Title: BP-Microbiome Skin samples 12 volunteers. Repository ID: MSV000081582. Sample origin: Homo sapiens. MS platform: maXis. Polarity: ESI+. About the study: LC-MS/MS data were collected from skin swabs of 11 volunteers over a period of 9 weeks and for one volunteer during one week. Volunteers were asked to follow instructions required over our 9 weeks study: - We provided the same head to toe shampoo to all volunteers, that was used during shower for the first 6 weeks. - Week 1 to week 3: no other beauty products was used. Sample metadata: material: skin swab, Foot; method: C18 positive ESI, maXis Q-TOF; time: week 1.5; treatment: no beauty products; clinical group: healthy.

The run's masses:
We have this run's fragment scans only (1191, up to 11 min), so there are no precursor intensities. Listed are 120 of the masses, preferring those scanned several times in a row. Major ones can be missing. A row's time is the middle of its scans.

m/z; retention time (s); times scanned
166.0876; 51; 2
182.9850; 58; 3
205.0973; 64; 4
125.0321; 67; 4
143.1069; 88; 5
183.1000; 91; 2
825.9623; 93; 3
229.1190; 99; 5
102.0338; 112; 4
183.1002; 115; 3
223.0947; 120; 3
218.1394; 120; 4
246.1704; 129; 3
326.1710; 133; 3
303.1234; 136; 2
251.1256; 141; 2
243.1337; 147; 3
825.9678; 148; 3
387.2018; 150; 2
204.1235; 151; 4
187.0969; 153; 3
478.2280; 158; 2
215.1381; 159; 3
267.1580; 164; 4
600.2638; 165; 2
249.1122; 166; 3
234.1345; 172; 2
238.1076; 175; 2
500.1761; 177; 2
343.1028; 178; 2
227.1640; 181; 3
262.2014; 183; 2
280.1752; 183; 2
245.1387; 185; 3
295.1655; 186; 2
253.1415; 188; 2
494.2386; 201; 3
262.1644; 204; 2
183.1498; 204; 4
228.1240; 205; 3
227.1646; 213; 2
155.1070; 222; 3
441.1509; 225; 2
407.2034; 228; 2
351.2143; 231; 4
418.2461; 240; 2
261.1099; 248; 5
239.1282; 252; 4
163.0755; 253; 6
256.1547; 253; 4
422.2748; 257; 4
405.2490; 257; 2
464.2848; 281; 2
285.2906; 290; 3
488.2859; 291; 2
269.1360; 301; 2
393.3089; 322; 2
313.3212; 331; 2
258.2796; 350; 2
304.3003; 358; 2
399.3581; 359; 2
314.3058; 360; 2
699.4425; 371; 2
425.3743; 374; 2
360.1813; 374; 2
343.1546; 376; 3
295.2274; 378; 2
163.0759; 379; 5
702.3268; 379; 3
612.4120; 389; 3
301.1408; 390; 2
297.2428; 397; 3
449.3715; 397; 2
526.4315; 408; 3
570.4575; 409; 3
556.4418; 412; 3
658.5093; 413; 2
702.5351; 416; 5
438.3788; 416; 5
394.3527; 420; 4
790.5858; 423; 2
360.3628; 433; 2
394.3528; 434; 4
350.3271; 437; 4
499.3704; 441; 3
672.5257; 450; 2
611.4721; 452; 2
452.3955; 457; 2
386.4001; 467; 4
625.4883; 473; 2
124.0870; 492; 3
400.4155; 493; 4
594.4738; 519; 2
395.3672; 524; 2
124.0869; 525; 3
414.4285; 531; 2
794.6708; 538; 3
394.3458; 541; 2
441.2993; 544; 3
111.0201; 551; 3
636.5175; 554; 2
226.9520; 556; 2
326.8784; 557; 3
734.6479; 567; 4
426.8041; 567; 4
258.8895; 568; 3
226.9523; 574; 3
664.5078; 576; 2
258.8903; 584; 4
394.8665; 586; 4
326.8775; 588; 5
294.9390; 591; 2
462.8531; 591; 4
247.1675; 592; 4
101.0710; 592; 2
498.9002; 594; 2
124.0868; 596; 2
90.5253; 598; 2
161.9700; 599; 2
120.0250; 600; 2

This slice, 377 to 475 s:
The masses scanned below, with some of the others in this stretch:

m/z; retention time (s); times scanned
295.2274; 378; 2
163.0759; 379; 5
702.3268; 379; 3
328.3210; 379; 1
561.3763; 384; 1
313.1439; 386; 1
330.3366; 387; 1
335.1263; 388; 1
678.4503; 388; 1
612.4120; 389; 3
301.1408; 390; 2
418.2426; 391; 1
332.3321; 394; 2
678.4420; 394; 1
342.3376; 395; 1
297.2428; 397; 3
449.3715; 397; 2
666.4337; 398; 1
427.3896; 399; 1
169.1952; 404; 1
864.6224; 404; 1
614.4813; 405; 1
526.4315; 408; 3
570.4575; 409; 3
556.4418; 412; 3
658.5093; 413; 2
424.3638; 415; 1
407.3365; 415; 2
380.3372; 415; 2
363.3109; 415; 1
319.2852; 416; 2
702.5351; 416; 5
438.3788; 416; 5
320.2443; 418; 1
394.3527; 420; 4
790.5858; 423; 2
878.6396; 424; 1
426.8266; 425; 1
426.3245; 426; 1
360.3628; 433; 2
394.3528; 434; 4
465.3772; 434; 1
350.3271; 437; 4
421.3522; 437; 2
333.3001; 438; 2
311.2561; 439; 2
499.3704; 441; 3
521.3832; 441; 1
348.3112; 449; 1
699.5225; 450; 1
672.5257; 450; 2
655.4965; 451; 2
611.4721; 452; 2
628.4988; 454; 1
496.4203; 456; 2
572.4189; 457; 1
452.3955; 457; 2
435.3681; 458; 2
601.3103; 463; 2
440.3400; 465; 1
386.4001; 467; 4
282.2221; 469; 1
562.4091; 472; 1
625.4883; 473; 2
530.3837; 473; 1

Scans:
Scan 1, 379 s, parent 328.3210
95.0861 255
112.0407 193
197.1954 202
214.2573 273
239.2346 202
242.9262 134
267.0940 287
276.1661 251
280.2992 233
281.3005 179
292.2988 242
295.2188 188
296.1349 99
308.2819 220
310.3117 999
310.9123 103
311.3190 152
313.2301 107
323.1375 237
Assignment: Likely formula C20H41NO2 ([M+H]+, ion C20H42NO2+).

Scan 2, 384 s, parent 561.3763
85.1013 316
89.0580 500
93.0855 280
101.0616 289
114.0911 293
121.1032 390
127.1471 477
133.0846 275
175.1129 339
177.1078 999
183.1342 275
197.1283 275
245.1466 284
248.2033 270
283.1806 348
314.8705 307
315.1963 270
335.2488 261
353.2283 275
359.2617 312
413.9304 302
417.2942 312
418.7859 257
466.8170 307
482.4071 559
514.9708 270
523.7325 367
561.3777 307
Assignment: Fragments with one fitting formula: 127.1471 C9H19+, 85.1013 C6H13+.

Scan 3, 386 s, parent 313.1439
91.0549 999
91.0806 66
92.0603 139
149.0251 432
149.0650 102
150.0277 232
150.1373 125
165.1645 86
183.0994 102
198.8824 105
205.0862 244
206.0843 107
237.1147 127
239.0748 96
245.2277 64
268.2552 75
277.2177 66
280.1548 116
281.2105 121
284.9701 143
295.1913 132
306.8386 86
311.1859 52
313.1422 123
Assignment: [M+H]+ of C19H20O4; probably Benzyl butyl phthalate, CCCCOC(=O)c1ccccc1C(=O)OCc1ccccc1 or a near isomer. Much of the strong signal is not assigned to this ion.

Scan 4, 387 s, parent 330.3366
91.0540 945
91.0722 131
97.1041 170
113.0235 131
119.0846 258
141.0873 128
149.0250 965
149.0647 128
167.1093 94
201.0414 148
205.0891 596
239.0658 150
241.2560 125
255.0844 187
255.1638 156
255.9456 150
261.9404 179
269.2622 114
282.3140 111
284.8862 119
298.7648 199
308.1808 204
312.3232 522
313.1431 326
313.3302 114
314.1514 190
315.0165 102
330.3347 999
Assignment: Ion formula probably C20H44NO2+.

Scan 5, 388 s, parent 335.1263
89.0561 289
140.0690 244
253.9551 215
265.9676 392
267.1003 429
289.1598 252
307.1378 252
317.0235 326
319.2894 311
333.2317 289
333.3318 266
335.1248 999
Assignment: Comes out with scan 3, and together they fit one molecule, C19H20O4, as [M+H]+ there and [M+Na]+ here. So this ion is probably C19H20NaO4+.

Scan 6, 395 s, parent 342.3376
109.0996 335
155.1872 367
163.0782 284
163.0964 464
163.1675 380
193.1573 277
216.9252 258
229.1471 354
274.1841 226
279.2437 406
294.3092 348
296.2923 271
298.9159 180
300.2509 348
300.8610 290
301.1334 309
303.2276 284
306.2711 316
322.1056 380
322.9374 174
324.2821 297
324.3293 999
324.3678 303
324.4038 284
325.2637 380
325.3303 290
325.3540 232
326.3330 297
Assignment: Ion formula probably C21H44NO2+. Much of the strong signal is not assigned to this ion.

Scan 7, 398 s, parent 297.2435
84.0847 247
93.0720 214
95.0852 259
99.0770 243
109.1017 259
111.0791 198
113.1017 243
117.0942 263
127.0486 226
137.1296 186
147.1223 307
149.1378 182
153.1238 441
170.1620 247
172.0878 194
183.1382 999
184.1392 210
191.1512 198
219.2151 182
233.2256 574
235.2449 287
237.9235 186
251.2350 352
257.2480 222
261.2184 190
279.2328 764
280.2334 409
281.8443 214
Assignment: Ion formula probably C18H33O3+. Much of the strong signal is not assigned to this ion.

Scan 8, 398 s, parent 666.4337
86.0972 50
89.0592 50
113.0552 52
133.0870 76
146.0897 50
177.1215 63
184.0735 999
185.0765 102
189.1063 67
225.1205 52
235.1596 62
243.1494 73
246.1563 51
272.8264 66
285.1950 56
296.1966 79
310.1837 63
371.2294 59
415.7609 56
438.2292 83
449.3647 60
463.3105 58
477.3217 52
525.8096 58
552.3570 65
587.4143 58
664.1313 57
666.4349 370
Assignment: Ion formula probably C33H65NO10P+. This scan alone may not settle the call. Estimated probability 0.69.
Peak assignments: 86.0972 = C5H12N+; 89.0592 = C4H9O2+; 133.0870 = C6H13O3+; 184.0735 = C5H15NO4P+; 296.1966 = C13H31NO4P+; 666.4349 = C33H65NO10P+ precursor

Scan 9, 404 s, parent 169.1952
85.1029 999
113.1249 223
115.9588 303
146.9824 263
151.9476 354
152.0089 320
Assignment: Ion formula probably C12H25+. This scan alone may not settle the call. Much of the strong signal is not assigned to this ion.

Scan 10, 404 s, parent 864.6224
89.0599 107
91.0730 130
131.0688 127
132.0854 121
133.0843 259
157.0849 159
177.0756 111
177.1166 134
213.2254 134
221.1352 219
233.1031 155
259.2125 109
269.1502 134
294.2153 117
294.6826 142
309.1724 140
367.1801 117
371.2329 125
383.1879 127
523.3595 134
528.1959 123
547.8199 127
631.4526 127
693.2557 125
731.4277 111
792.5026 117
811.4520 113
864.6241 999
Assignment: Ion formula probably C42H90NO16+. This scan alone may not settle the call.

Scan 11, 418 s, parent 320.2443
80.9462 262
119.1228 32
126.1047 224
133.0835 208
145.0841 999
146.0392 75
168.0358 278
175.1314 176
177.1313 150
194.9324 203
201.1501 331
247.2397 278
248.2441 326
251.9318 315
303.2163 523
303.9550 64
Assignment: Ion formula C16H34NO5+; adduct and structure open. This scan alone may not settle the call. Much of the strong signal is not assigned to this ion.

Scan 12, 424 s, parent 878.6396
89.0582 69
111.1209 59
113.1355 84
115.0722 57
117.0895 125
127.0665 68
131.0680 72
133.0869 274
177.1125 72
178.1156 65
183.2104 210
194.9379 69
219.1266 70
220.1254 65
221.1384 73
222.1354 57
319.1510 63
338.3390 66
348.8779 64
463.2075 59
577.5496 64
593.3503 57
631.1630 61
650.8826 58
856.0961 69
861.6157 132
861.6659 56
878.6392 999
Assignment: Precursor loses NH3 to 861.6157. Fragments with one fitting formula: 89.0582 C4H9O2+. Often a marker: 89.0582 (polyethylene glycol unit); isomers are possible.

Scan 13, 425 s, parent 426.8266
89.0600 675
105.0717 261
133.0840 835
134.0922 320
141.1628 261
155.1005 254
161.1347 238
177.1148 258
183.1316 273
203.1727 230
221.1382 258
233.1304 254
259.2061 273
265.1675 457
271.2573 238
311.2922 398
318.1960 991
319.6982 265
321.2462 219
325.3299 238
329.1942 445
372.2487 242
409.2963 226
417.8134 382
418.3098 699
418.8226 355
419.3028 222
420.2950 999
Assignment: Fragments with one fitting formula: 141.1628 C10H21+, 89.0600 C4H9O2+. Often a marker: 89.0600 (polyethylene glycol unit); isomers are possible.

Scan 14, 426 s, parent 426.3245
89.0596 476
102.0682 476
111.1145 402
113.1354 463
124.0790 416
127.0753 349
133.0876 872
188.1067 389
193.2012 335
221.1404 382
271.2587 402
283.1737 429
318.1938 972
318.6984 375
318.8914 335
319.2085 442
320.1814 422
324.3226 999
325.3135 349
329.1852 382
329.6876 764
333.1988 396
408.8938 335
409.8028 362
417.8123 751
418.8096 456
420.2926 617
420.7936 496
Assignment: Ion formula probably C24H44NO5+. The call may need more than this one scan. Much of the strong signal is not assigned to this ion.

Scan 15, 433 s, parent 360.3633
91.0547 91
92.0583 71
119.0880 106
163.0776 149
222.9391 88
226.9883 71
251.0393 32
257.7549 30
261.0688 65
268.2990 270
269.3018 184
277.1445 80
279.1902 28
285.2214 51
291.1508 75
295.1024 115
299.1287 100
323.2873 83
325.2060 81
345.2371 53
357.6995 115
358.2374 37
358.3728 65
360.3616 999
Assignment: Tentatively Cetalkonium, CCCCCCCCCCCCCCCC[N+](C)(C)Cc1ccccc1 or a related isomer (C25H46N, [M]+).

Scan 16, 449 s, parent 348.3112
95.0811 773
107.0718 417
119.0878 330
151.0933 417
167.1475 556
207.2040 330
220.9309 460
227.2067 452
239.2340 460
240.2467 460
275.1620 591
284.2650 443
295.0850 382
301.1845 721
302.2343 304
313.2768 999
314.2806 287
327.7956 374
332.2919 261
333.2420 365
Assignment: Ion formula C19H42NO4+; adduct and structure open. This scan alone may not settle the call. Much of the strong signal is not assigned to this ion.

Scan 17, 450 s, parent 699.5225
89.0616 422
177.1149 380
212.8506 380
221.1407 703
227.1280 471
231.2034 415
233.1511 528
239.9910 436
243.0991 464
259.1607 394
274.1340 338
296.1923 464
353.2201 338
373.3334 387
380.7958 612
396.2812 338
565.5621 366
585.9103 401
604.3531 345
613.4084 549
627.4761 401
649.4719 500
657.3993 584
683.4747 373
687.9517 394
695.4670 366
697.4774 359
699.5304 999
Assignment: Ion formula probably C36H75O12+. This ion alone may not settle the call. Much of the strong signal is not assigned to this ion.

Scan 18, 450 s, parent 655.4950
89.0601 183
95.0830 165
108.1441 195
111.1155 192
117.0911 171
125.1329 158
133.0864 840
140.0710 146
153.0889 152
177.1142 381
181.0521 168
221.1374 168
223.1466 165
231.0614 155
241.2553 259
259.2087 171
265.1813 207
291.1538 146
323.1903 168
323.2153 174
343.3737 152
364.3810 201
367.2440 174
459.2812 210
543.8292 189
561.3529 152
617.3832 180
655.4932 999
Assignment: Ion formula probably C34H71O11+. This scan alone may not settle the call. Much of the strong signal is not assigned to this ion.

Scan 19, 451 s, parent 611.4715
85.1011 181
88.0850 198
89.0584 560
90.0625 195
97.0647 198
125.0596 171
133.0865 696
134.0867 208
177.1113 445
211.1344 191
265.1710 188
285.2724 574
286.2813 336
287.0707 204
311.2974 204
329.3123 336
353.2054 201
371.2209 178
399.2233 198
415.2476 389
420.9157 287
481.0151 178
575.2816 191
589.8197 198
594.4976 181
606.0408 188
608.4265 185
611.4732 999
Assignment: Ion formula probably C32H67O10+. Much of the strong signal is not assigned to this ion.

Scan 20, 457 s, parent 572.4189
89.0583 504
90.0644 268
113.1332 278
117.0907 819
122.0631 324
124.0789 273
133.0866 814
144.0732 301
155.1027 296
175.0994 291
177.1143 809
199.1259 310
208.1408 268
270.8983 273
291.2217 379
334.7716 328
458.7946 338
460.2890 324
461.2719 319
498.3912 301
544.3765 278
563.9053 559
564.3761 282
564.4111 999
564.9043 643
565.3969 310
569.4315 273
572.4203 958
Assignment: Ion formula probably C31H58NO8+. The call may need more than this one scan. Much of the strong signal is not assigned to this ion.

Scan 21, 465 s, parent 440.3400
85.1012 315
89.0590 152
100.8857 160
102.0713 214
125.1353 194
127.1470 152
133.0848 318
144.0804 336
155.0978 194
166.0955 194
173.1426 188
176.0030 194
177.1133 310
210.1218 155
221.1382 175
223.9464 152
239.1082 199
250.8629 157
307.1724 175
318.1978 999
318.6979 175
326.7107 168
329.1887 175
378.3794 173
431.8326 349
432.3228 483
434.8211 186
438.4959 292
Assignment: Fragments with one fitting formula: 127.1470 C9H19+, 89.0590 C4H9O2+, 85.1012 C6H13+. Often a marker: 89.0590 (polyethylene glycol unit); isomers are possible.

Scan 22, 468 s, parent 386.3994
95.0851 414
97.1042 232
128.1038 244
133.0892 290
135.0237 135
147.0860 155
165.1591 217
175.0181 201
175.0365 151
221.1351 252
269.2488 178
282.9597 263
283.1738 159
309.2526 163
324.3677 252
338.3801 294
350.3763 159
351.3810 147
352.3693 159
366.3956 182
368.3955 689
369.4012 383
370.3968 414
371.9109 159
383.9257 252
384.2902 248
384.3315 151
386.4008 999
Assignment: Ion formula probably C24H52NO2+. This scan alone may not settle the call. Much of the strong signal is not assigned to this ion.

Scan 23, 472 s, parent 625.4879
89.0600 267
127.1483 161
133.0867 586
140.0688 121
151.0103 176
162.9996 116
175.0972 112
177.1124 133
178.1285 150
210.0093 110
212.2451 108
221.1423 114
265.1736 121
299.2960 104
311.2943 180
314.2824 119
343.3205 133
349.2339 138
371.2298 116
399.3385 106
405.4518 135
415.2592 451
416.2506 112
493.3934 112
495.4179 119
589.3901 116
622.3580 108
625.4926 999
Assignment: Ion formula probably C33H69O10+. This ion alone may not settle the call.

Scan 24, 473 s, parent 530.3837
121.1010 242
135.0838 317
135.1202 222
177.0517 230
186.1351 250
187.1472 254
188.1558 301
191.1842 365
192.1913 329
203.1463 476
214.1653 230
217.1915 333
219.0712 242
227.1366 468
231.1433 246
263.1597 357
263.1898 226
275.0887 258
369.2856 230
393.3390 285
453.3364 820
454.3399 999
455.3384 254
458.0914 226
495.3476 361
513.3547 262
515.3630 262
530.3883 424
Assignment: Ion formula probably C32H52NO5+.

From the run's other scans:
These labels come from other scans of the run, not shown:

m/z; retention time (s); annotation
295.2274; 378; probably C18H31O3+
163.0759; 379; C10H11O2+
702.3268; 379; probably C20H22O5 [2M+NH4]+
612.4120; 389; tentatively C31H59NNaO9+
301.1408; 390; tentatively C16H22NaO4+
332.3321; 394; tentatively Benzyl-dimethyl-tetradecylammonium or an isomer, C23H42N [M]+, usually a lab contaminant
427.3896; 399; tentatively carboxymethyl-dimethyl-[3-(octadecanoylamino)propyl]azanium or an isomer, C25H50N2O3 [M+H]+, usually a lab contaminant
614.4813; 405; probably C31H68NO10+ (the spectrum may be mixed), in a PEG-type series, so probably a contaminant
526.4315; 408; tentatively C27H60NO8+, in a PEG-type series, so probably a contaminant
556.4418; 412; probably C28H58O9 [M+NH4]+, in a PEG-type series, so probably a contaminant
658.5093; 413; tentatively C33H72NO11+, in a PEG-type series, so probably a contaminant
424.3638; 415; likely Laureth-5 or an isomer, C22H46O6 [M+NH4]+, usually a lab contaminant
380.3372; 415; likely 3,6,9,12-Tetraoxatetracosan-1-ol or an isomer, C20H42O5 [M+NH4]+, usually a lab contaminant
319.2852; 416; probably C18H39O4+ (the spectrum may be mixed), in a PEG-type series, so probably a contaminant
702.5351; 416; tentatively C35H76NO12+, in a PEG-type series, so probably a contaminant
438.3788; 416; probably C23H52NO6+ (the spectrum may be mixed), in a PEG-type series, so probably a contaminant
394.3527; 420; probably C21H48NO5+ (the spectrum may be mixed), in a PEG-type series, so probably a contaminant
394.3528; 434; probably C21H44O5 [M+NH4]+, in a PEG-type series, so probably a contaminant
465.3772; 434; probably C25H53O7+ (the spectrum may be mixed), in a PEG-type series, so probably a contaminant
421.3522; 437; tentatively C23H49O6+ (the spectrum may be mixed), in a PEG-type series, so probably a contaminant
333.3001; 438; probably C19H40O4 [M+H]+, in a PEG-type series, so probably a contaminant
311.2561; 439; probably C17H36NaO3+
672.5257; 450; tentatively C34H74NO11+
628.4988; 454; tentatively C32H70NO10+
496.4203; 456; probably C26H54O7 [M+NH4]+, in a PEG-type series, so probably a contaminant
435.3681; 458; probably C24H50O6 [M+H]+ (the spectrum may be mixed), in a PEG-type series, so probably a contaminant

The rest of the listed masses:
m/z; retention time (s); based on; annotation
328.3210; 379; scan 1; probably C20H41NO2 [M+H]+
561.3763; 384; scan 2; unlabelled
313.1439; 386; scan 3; likely Benzyl butyl phthalate or an isomer, C19H20O4 [M+H]+ (the spectrum may be mixed), usually a lab contaminant
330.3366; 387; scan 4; tentatively C20H44NO2+
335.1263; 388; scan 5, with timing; probably [M+Na]+ of the molecule that gives 313.1439 (likely Benzyl butyl phthalate or an isomer), usually a lab contaminant
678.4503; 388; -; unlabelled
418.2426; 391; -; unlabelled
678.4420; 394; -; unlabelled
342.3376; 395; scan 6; tentatively C21H44NO2+ (the spectrum may be mixed)
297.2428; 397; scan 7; tentatively C18H33O3+ (the spectrum may be mixed)
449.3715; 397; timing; probably [M+Na]+ of the molecule that gives 427.3896 (C25H50N2O3), usually a lab contaminant
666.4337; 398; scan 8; tentatively C33H65NO10P+
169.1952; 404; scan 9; tentatively C12H25+ (the spectrum may be mixed)
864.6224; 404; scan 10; tentatively C42H90NO16+
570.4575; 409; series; probably a PEG-type polymer or detergent, one of a series 44.026 Da apart in neutral mass
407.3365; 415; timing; probably [M+H]+ of the molecule that gives 424.3638 (likely Laureth-5 or an isomer), usually a lab contaminant
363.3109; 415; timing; probably [M+H]+ of the molecule that gives 380.3372 (likely 3,6,9,12-Tetraoxatetracosan-1-ol or an isomer), usually a lab contaminant
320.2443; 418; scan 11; probably C16H34NO5+ (the spectrum may be mixed)
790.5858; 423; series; probably a PEG-type polymer or detergent, one of a series 44.026 Da apart in neutral mass
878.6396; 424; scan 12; unlabelled
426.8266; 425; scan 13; unlabelled
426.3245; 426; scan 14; tentatively C24H44NO5+ (the spectrum may be mixed)
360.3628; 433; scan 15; tentatively Cetalkonium or an isomer, C25H46N [M]+, usually a lab contaminant
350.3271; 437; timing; probably [M+NH4]+ of the molecule that gives 333.3001 (C19H40O4), in a PEG-type series, so probably a contaminant
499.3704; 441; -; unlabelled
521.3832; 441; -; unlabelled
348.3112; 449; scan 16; probably C19H42NO4+ (the spectrum may be mixed)
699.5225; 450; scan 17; tentatively C36H75O12+ (the spectrum may be mixed), in a PEG-type series, so probably a contaminant
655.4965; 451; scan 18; tentatively C34H71O11+ (the spectrum may be mixed), in a PEG-type series, so probably a contaminant
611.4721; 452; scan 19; tentatively C32H67O10+ (the spectrum may be mixed), in a PEG-type series, so probably a contaminant
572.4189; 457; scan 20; tentatively C31H58NO8+ (the spectrum may be mixed)
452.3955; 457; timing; probably [M+NH4]+ of the molecule that gives 435.3681 (C24H50O6), in a PEG-type series, so probably a contaminant
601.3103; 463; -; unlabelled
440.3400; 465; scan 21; unlabelled
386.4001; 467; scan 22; tentatively C24H52NO2+ (the spectrum may be mixed)
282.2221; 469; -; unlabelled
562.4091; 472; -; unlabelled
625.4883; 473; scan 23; tentatively C33H69O10+
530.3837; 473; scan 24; tentatively C32H52NO5+

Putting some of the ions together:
- At 386 s, 2 masses probably come from one molecule, likely Benzyl butyl phthalate or an isomer (C19H20O4), usually a lab contaminant: 313.1439 [M+H]+ and 335.1263 [M+Na]+.
- At 399 s, 2 masses probably come from one molecule, tentatively carboxymethyl-dimethyl-[3-(octadecanoylamino)propyl]azanium or an isomer (C25H50N2O3), usually a lab contaminant: 427.3896 [M+H]+ and 449.3715 [M+Na]+.
- At 415 s, 2 masses probably come from one molecule, likely Laureth-5 or an isomer (C22H46O6), usually a lab contaminant: 424.3638 [M+NH4]+ and 407.3365 [M+H]+.
- At 415 s, 2 masses probably come from one molecule, likely 3,6,9,12-Tetraoxatetracosan-1-ol or an isomer (C20H42O5), usually a lab contaminant: 380.3372 [M+NH4]+ and 363.3109 [M+H]+.
- At 438 s, 2 masses probably come from one molecule, C19H40O4, in a PEG-type series, so probably a contaminant: 333.3001 [M+H]+ and 350.3271 [M+NH4]+.
- At 458 s, 2 masses probably come from one molecule, C24H50O6, in a PEG-type series, so probably a contaminant: 435.3681 [M+H]+ and 452.3955 [M+NH4]+.